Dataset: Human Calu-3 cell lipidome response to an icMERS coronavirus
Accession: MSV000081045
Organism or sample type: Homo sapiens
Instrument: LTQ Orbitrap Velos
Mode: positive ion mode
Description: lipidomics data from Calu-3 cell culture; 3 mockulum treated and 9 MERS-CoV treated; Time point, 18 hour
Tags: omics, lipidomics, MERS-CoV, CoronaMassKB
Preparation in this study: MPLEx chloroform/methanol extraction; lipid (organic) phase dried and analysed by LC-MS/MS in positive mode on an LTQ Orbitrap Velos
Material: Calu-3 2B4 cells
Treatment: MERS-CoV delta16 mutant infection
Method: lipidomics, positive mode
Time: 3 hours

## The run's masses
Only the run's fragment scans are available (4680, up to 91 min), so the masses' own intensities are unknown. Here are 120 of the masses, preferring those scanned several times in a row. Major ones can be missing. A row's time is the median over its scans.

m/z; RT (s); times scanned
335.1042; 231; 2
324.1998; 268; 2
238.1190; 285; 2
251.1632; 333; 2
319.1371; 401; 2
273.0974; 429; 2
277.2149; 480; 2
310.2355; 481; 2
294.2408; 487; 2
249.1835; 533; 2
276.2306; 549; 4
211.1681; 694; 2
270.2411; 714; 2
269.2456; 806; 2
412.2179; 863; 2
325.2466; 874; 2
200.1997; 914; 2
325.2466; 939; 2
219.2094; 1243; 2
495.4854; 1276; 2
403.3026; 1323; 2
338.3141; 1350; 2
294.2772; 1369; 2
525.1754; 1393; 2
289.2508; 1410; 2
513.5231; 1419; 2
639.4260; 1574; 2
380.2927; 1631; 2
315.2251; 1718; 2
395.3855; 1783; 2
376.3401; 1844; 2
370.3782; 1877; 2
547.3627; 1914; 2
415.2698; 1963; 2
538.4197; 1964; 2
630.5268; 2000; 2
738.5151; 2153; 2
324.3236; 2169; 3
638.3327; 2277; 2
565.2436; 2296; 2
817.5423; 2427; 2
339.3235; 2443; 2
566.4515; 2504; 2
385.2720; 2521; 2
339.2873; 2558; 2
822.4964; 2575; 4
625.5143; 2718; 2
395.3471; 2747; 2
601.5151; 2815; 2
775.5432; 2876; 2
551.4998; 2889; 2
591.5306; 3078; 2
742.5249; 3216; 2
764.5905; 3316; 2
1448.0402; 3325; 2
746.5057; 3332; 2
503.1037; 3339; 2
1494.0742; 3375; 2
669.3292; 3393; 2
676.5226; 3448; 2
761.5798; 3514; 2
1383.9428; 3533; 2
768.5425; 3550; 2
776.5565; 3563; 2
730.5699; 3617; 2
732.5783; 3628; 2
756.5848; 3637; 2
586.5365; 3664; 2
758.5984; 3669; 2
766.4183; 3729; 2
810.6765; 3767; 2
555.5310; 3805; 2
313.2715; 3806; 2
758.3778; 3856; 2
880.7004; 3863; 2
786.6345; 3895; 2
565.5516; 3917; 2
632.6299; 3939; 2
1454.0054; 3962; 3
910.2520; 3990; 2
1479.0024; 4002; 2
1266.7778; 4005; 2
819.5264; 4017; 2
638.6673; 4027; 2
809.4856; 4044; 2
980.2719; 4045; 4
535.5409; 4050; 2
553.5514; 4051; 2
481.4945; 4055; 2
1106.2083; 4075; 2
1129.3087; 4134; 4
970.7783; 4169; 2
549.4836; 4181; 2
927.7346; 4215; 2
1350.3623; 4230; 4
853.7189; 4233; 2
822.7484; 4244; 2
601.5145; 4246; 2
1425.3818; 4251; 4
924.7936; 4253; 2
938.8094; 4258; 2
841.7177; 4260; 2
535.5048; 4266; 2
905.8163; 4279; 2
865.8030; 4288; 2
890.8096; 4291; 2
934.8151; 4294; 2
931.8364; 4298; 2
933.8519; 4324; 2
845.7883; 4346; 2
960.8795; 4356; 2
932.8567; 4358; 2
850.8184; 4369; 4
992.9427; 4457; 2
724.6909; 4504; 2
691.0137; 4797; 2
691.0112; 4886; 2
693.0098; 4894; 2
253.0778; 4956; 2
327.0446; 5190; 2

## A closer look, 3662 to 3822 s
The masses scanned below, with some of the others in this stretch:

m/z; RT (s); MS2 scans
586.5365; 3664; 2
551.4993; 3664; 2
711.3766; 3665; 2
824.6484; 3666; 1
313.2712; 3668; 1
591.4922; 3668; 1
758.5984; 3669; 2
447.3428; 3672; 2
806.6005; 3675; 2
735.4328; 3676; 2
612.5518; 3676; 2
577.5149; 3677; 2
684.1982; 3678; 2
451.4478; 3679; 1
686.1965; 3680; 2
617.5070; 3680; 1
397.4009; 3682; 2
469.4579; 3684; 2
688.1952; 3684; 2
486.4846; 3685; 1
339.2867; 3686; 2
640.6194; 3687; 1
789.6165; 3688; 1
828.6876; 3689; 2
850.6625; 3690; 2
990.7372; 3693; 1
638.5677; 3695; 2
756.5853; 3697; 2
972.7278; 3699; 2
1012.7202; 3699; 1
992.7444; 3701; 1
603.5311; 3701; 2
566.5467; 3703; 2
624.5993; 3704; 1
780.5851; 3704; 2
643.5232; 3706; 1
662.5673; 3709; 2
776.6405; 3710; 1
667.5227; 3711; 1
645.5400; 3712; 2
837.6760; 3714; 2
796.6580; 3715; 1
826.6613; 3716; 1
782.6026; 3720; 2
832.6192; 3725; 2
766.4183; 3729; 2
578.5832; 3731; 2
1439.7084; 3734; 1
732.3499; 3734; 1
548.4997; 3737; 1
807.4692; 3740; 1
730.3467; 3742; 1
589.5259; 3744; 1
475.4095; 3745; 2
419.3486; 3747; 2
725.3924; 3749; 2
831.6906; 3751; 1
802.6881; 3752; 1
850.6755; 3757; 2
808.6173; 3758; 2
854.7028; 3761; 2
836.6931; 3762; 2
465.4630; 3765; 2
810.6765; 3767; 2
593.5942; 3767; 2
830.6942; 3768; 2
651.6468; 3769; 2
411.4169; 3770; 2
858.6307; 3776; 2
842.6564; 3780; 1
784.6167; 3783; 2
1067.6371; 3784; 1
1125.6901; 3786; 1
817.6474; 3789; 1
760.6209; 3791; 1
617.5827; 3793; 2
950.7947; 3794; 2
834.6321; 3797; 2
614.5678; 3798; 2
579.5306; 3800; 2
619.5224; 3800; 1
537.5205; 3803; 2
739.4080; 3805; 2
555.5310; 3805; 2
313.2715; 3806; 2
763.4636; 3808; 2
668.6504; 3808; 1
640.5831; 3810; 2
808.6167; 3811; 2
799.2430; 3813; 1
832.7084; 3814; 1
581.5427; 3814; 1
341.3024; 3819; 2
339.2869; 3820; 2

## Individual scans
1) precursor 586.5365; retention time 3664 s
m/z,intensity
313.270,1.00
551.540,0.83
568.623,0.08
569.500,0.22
Ion formula C35H72NO5+; adduct and structure open. A better scan would help confirm this. Much of the strong signal is not assigned to this ion.

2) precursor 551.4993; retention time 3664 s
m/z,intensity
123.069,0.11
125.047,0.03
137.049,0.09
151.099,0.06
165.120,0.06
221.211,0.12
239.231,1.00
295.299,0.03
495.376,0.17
Best ion formula, uncertain: C35H67O4+. A better scan would help confirm this.

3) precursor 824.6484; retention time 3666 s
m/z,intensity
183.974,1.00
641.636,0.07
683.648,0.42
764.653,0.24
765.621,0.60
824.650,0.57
Ion formula C48H91NO7P+; adduct and structure open. A better scan would help confirm this.

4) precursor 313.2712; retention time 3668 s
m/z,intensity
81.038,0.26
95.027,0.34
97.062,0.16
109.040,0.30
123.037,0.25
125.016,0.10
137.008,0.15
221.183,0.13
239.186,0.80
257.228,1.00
Best ion formula, uncertain: C19H37O3+. A better scan would help confirm this. Much of the strong signal is not assigned to this ion.

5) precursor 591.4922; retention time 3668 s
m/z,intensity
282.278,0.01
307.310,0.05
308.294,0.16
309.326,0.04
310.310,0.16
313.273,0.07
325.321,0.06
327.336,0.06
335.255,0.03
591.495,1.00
Best ion formula, uncertain: C35H68NaO5+.

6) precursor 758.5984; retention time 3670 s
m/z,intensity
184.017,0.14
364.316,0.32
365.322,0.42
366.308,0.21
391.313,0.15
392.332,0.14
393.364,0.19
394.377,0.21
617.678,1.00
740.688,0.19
Best ion formula, uncertain: C43H85NO7P+. A better scan would help confirm this.

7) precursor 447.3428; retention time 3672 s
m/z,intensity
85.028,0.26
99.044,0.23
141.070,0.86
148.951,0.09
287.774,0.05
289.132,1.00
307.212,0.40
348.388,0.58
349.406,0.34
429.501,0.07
Best ion formula, uncertain: C28H47O4+. A better scan would help confirm this.

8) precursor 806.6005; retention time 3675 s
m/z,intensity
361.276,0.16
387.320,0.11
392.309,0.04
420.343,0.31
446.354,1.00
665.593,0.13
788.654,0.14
Ion formula C47H85NO7P+; adduct and structure open. A better scan would help confirm this. Estimated probability 0.95.
Annotated peaks: 361.276 C26H35N+•

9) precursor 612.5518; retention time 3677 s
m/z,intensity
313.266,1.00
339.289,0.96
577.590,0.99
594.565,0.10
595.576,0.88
Best ion formula, uncertain: C37H74NO5+. Much of the strong signal is not assigned to this ion.

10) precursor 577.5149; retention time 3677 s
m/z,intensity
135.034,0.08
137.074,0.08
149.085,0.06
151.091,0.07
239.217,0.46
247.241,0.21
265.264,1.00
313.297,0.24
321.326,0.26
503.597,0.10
Ion formula C37H69O4+; adduct and structure open. A better scan would help confirm this.

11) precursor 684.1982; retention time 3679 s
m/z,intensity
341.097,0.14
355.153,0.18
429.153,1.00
Likely siloxane background ion. A better scan would help confirm this. Estimated probability 0.93.

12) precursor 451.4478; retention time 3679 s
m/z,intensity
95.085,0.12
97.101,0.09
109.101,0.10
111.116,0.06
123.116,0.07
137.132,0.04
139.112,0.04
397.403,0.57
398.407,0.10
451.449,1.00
Best ion formula, uncertain: C30H59O2+. This ion alone may not settle the call. Estimated probability 0.53.
Annotated peaks: 95.085 C7H11+; 97.101 C7H13+; 109.101 C8H13+; 111.116 C8H15+; 123.116 C9H15+; 137.132 C10H17+; 139.112 C9H15O+; 397.403 C26H53O2+ (C4H6 lost); 451.449 precursor

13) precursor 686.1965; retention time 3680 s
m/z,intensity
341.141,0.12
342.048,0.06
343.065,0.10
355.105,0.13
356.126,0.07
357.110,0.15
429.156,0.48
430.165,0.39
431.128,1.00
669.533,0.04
Likely siloxane background ion. A better scan would help confirm this. Estimated probability 0.93.

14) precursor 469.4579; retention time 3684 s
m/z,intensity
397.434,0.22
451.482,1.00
Best ion formula, uncertain: C30H61O3+. A better scan would help confirm this. Much of the strong signal is not assigned to this ion.

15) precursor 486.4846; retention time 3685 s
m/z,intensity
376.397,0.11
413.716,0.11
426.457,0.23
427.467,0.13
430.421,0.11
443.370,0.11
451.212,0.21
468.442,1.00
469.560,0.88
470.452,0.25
Best ion formula, uncertain: C30H64NO3+. A better scan would help confirm this.

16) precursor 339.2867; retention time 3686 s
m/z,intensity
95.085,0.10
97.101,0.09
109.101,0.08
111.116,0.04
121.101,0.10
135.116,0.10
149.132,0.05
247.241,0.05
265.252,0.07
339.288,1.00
C21H39O3+; most likely C21H40O4 as [M+H-H2O]+. No structure assigned. Estimated probability 0.84.
Annotated peaks: 95.085 C7H11+; 97.101 C7H13+; 109.101 C8H13+; 111.116 C8H15+; 121.101 C9H13+; 135.116 C10H15+; 149.132 C11H17+ (C10H22O3 lost); 247.241 C18H31+ (C3H8O3 lost); 265.252 C18H33O+ (C3H6O2 lost); 339.288 precursor

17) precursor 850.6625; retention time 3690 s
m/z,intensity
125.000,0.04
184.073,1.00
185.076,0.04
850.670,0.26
C50H93NO7P+; most likely C50H92NO7P as [M+H]+. No structure assigned. Estimated probability 0.79.
Annotated peaks: 184.073 C5H15NO4P+; 850.670 precursor

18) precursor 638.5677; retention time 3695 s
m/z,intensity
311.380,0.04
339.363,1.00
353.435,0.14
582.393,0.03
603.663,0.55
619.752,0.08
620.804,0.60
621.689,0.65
Ion formula C39H76NO5+; adduct and structure open. A better scan would help confirm this. Much of the strong signal is not assigned to this ion.

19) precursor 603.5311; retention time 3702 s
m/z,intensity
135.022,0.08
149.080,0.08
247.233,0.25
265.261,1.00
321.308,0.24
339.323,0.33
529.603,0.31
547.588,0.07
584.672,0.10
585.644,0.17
Ion formula C39H71O4+; adduct and structure open. A better scan would help confirm this.

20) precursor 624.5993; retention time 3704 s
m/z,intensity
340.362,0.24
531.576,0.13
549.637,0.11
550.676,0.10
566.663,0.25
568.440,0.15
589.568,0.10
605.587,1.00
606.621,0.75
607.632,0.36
Likely inorganic or metal-containing ion. Estimated probability 0.65.

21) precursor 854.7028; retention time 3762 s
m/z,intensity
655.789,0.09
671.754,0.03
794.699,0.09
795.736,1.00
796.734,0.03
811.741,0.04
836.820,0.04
Best ion formula, uncertain: C50H96NO9+. This ion alone may not settle the call. Much of the strong signal is not assigned to this ion.

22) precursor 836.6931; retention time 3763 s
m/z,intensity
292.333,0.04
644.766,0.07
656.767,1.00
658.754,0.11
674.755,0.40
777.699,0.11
Ion formula C50H94NO8+; adduct and structure open. A better scan would help confirm this. Much of the strong signal is not assigned to this ion.

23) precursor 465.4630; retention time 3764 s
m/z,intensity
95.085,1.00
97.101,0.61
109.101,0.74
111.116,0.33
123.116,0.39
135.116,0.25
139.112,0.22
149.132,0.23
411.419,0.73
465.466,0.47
Best ion formula, uncertain: C31H61O2+. This ion alone may not settle the call. Estimated probability 0.68.
Annotated peaks: 95.085 C7H11+; 97.101 C7H13+; 109.101 C8H13+; 111.116 C8H15+; 123.116 C9H15+; 135.116 C10H15+; 139.112 C9H15O+; 149.132 C11H17+; 411.419 C27H55O2+ (C4H6 lost); 465.466 precursor

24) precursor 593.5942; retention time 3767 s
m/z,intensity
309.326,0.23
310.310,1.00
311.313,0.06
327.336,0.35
[M+H]+ of C38H76N2O2; probably CCCCCCCCCCCCCCCCCC(=O)NCCNC(=O)CCCCCCCCCCCCCCCCC or a near isomer. Estimated probability 0.75. Class: Fatty Acyls.
Annotated peaks: 309.326 C20H41N2+; 310.310 C20H40NO+; 327.336 C20H43N2O+

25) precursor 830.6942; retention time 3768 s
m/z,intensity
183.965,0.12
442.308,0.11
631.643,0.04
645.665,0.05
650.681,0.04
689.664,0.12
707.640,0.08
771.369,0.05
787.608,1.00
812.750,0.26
Ion formula C48H97NO7P+; adduct and structure open. A better scan would help confirm this. Much of the strong signal is not assigned to this ion.

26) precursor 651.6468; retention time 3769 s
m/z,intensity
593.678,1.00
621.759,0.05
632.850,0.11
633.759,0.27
Likely inorganic or metal-containing ion. A better scan would help confirm this. Estimated probability 0.78.

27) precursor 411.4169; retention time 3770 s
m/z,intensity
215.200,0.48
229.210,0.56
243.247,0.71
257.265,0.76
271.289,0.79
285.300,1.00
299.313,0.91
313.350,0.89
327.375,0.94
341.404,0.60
Best ion formula, uncertain: C27H55O2+. A better scan would help confirm this. Much of the strong signal is not assigned to this ion.

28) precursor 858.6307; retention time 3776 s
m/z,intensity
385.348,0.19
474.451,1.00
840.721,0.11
Tentatively the lipid PE 46:6 (C51H90NO8P, [M+H-H2O]+). Estimated probability 0.53.
Annotated peaks: 474.451 C28H60NO4+

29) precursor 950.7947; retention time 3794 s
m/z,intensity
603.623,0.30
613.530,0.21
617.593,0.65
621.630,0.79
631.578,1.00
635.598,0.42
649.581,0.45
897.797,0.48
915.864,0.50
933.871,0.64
Ion formula C57H108NO9+; adduct and structure open. A better scan would help confirm this.

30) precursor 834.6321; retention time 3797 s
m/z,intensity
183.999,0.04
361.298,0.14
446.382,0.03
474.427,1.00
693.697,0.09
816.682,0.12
Best ion formula, uncertain: C49H89NO7P+.

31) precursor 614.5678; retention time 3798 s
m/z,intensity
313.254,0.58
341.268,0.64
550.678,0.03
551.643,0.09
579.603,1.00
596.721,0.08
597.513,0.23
Best ion formula, uncertain: C37H76NO5+. A better scan would help confirm this. Much of the strong signal is not assigned to this ion.

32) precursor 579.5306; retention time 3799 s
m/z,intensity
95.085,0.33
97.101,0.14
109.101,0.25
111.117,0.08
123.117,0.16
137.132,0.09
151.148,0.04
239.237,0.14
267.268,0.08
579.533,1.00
Best ion formula, uncertain: C37H71O4+.
Annotated peaks: 95.085 C7H11+; 97.101 C7H13+; 109.101 C8H13+; 111.117 C8H15+; 123.117 C9H15+; 137.132 C10H17+; 151.148 C11H19+; 239.237 C16H31O+; 267.268 C18H35O+; 579.533 precursor

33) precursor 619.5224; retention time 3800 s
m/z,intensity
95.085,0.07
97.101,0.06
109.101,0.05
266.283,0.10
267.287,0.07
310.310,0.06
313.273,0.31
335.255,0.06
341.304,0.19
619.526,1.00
C37H72NaO5+; most likely C37H72O5 as [M+Na]+. No structure assigned. Estimated probability 0.87. Class: Glycerolipids.
Annotated peaks: 95.085 C7H11+; 97.101 C7H13+; 109.101 C8H13+; 313.273 C19H37O3+; 335.255 C19H36NaO3+; 341.304 C21H41O3+; 619.526 precursor

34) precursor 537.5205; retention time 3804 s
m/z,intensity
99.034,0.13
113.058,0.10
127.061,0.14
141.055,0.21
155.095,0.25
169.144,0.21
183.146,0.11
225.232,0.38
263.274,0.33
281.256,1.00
Best ion formula, uncertain: C35H69O3+. This ion alone may not settle the call. Much of the strong signal is not assigned to this ion.

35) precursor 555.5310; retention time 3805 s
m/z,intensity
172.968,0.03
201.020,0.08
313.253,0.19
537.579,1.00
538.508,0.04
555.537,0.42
Best ion formula, uncertain: C35H71O4+. A better scan would help confirm this. Much of the strong signal is not assigned to this ion.

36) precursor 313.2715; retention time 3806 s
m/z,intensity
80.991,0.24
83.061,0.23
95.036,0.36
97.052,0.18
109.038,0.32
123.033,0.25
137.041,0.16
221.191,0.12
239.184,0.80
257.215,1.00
Ion formula C19H37O3+; adduct and structure open. A better scan would help confirm this. Much of the strong signal is not assigned to this ion.

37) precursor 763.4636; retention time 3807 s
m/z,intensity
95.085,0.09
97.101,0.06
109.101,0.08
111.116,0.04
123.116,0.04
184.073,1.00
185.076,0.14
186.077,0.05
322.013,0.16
By mass alone: 109.101 C8H13+, 97.101 C7H13+, 95.085 C7H11+.

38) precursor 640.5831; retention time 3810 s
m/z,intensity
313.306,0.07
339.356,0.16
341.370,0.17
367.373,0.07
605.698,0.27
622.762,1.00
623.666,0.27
Best ion formula, uncertain: C39H78NO5+. Much of the strong signal is not assigned to this ion.

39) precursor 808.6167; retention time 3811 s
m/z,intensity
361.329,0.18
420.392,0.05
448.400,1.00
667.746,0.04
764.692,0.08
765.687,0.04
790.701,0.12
Ion formula C47H87NO7P+; adduct and structure open. A better scan would help confirm this.

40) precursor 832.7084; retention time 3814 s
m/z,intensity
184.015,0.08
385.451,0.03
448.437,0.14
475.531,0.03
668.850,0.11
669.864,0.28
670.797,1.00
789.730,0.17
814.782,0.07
Best ion formula, uncertain: C48H96NO9+. What was isolated is the M+2 isotope of that ion.

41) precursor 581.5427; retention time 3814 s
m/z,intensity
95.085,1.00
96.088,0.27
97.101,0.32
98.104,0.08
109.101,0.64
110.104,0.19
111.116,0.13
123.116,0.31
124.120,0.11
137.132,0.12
Likely inorganic or metal-containing ion. A better scan would help confirm this. Estimated probability 0.64.

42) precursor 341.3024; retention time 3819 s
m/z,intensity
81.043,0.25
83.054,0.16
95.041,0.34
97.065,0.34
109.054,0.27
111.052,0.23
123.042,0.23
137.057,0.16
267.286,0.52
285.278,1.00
Ion formula C21H41O3+; adduct and structure open. Much of the strong signal is not assigned to this ion.

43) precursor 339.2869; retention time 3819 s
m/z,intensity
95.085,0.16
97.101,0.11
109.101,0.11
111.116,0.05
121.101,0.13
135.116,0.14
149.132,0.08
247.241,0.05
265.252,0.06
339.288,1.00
C21H39O3+; most likely C21H40O4 as [M+H-H2O]+. No structure assigned. Estimated probability 0.84.
Annotated peaks: 95.085 C7H11+; 97.101 C7H13+; 109.101 C8H13+; 111.116 C8H15+; 121.101 C9H13+; 135.116 C10H15+; 149.132 C11H17+ (C10H22O3 lost); 247.241 C18H31+ (C3H8O3 lost); 265.252 C18H33O+ (C3H6O2 lost); 339.288 precursor

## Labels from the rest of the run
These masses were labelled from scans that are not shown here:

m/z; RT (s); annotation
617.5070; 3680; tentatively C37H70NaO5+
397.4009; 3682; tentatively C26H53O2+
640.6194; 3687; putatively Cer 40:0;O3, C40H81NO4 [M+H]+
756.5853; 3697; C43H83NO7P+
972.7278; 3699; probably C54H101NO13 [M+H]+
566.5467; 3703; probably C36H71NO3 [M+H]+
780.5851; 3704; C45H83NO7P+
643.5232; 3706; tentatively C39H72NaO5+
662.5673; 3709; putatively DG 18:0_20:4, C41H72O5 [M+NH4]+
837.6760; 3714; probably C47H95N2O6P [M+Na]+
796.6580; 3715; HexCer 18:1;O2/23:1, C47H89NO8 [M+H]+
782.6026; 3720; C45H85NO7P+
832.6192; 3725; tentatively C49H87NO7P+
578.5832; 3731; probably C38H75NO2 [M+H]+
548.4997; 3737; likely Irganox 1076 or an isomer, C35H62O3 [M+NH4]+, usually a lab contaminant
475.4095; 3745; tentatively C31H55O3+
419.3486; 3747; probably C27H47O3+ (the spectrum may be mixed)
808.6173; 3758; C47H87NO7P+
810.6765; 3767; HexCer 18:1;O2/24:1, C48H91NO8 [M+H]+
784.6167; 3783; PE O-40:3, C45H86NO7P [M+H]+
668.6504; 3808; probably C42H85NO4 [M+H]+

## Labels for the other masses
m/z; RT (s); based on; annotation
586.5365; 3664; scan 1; probably C35H72NO5+ (the spectrum may be mixed)
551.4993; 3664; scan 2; tentatively C35H67O4+
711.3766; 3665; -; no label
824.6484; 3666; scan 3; probably C48H91NO7P+
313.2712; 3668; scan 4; tentatively C19H37O3+ (the spectrum may be mixed)
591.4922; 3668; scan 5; tentatively C35H68NaO5+
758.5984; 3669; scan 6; tentatively C43H85NO7P+
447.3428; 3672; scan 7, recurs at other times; tentatively C28H47O4+ (perhaps background, or a peak's tail)
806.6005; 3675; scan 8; probably C47H85NO7P+
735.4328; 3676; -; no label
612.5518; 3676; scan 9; tentatively C37H74NO5+ (the spectrum may be mixed)
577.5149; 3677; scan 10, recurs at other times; probably C37H69O4+ (perhaps background, or a peak's tail)
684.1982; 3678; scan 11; probably a siloxane background ion
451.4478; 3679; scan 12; tentatively C30H59O2+
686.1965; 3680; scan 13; probably a siloxane background ion
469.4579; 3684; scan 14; tentatively C30H61O3+ (the spectrum may be mixed)
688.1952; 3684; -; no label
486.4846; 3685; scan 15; tentatively C30H64NO3+
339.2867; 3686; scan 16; probably C21H40O4 [M+H-H2O]+
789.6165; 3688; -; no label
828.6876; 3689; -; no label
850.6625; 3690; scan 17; probably C50H92NO7P [M+H]+
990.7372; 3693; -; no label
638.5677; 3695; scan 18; probably C39H76NO5+ (the spectrum may be mixed)
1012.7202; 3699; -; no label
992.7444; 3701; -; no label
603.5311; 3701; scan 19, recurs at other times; probably C39H71O4+ (perhaps background, or a peak's tail)
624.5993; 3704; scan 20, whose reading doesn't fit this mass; no label
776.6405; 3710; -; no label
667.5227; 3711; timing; probably [M+Na]+ of the molecule that gives 662.5673 (putatively DG 18:0_20:4)
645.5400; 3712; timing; probably [M+H]+ of the molecule that gives 662.5673 (putatively DG 18:0_20:4)
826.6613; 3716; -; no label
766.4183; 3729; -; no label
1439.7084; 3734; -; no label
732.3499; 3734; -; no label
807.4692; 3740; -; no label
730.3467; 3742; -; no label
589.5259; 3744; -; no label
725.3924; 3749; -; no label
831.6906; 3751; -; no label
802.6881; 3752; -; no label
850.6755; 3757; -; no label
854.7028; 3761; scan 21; tentatively C50H96NO9+ (the spectrum may be mixed)
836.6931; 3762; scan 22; probably C50H94NO8+ (the spectrum may be mixed)
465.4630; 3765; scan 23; tentatively C31H61O2+
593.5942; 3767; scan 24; likely CCCCCCCCCCCCCCCCCC(=O)NCCNC(=O)CCCCCCCCCCCCCCCCC or an isomer, C38H76N2O2 [M+H]+, usually a lab contaminant
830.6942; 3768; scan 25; probably C48H97NO7P+ (the spectrum may be mixed)
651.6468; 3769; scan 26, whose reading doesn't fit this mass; no label
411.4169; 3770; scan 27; tentatively C27H55O2+ (the spectrum may be mixed)
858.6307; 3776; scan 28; tentatively PE 46:6, C51H90NO8P [M+H-H2O]+
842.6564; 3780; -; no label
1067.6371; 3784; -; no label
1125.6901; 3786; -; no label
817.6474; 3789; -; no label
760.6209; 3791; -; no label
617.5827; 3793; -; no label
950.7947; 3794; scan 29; probably C57H108NO9+
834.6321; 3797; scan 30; tentatively C49H89NO7P+
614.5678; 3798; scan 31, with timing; probably [M+NH4]+ of the molecule that gives 619.5224 (C37H72O5)
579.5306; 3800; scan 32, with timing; probably [M+H-H2O]+ of the molecule that gives 619.5224 (C37H72O5)
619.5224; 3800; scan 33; probably C37H72O5 [M+Na]+
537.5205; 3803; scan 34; tentatively C35H69O3+ (the spectrum may be mixed)
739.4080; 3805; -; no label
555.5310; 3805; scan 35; tentatively C35H71O4+ (the spectrum may be mixed)
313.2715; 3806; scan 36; probably C19H37O3+ (the spectrum may be mixed)
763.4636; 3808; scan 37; no label
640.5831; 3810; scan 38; tentatively C39H78NO5+ (the spectrum may be mixed)
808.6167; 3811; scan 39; probably C47H87NO7P+
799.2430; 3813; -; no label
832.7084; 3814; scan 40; perhaps an isotope peak of C48H96NO9+
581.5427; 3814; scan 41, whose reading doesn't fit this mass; no label
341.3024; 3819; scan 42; probably C21H41O3+ (the spectrum may be mixed)
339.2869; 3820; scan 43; probably C21H40O4 [M+H-H2O]+

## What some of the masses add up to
- At 3709 s, 3 masses probably come from one molecule, putatively DG 18:0_20:4 (C41H72O5): 662.5673 [M+NH4]+, 645.5400 [M+H]+ and 667.5227 [M+Na]+.
- At 3800 s, 3 masses probably come from one molecule, C37H72O5: 619.5224 [M+Na]+, 614.5678 [M+NH4]+ and 579.5306 [M+H-H2O]+.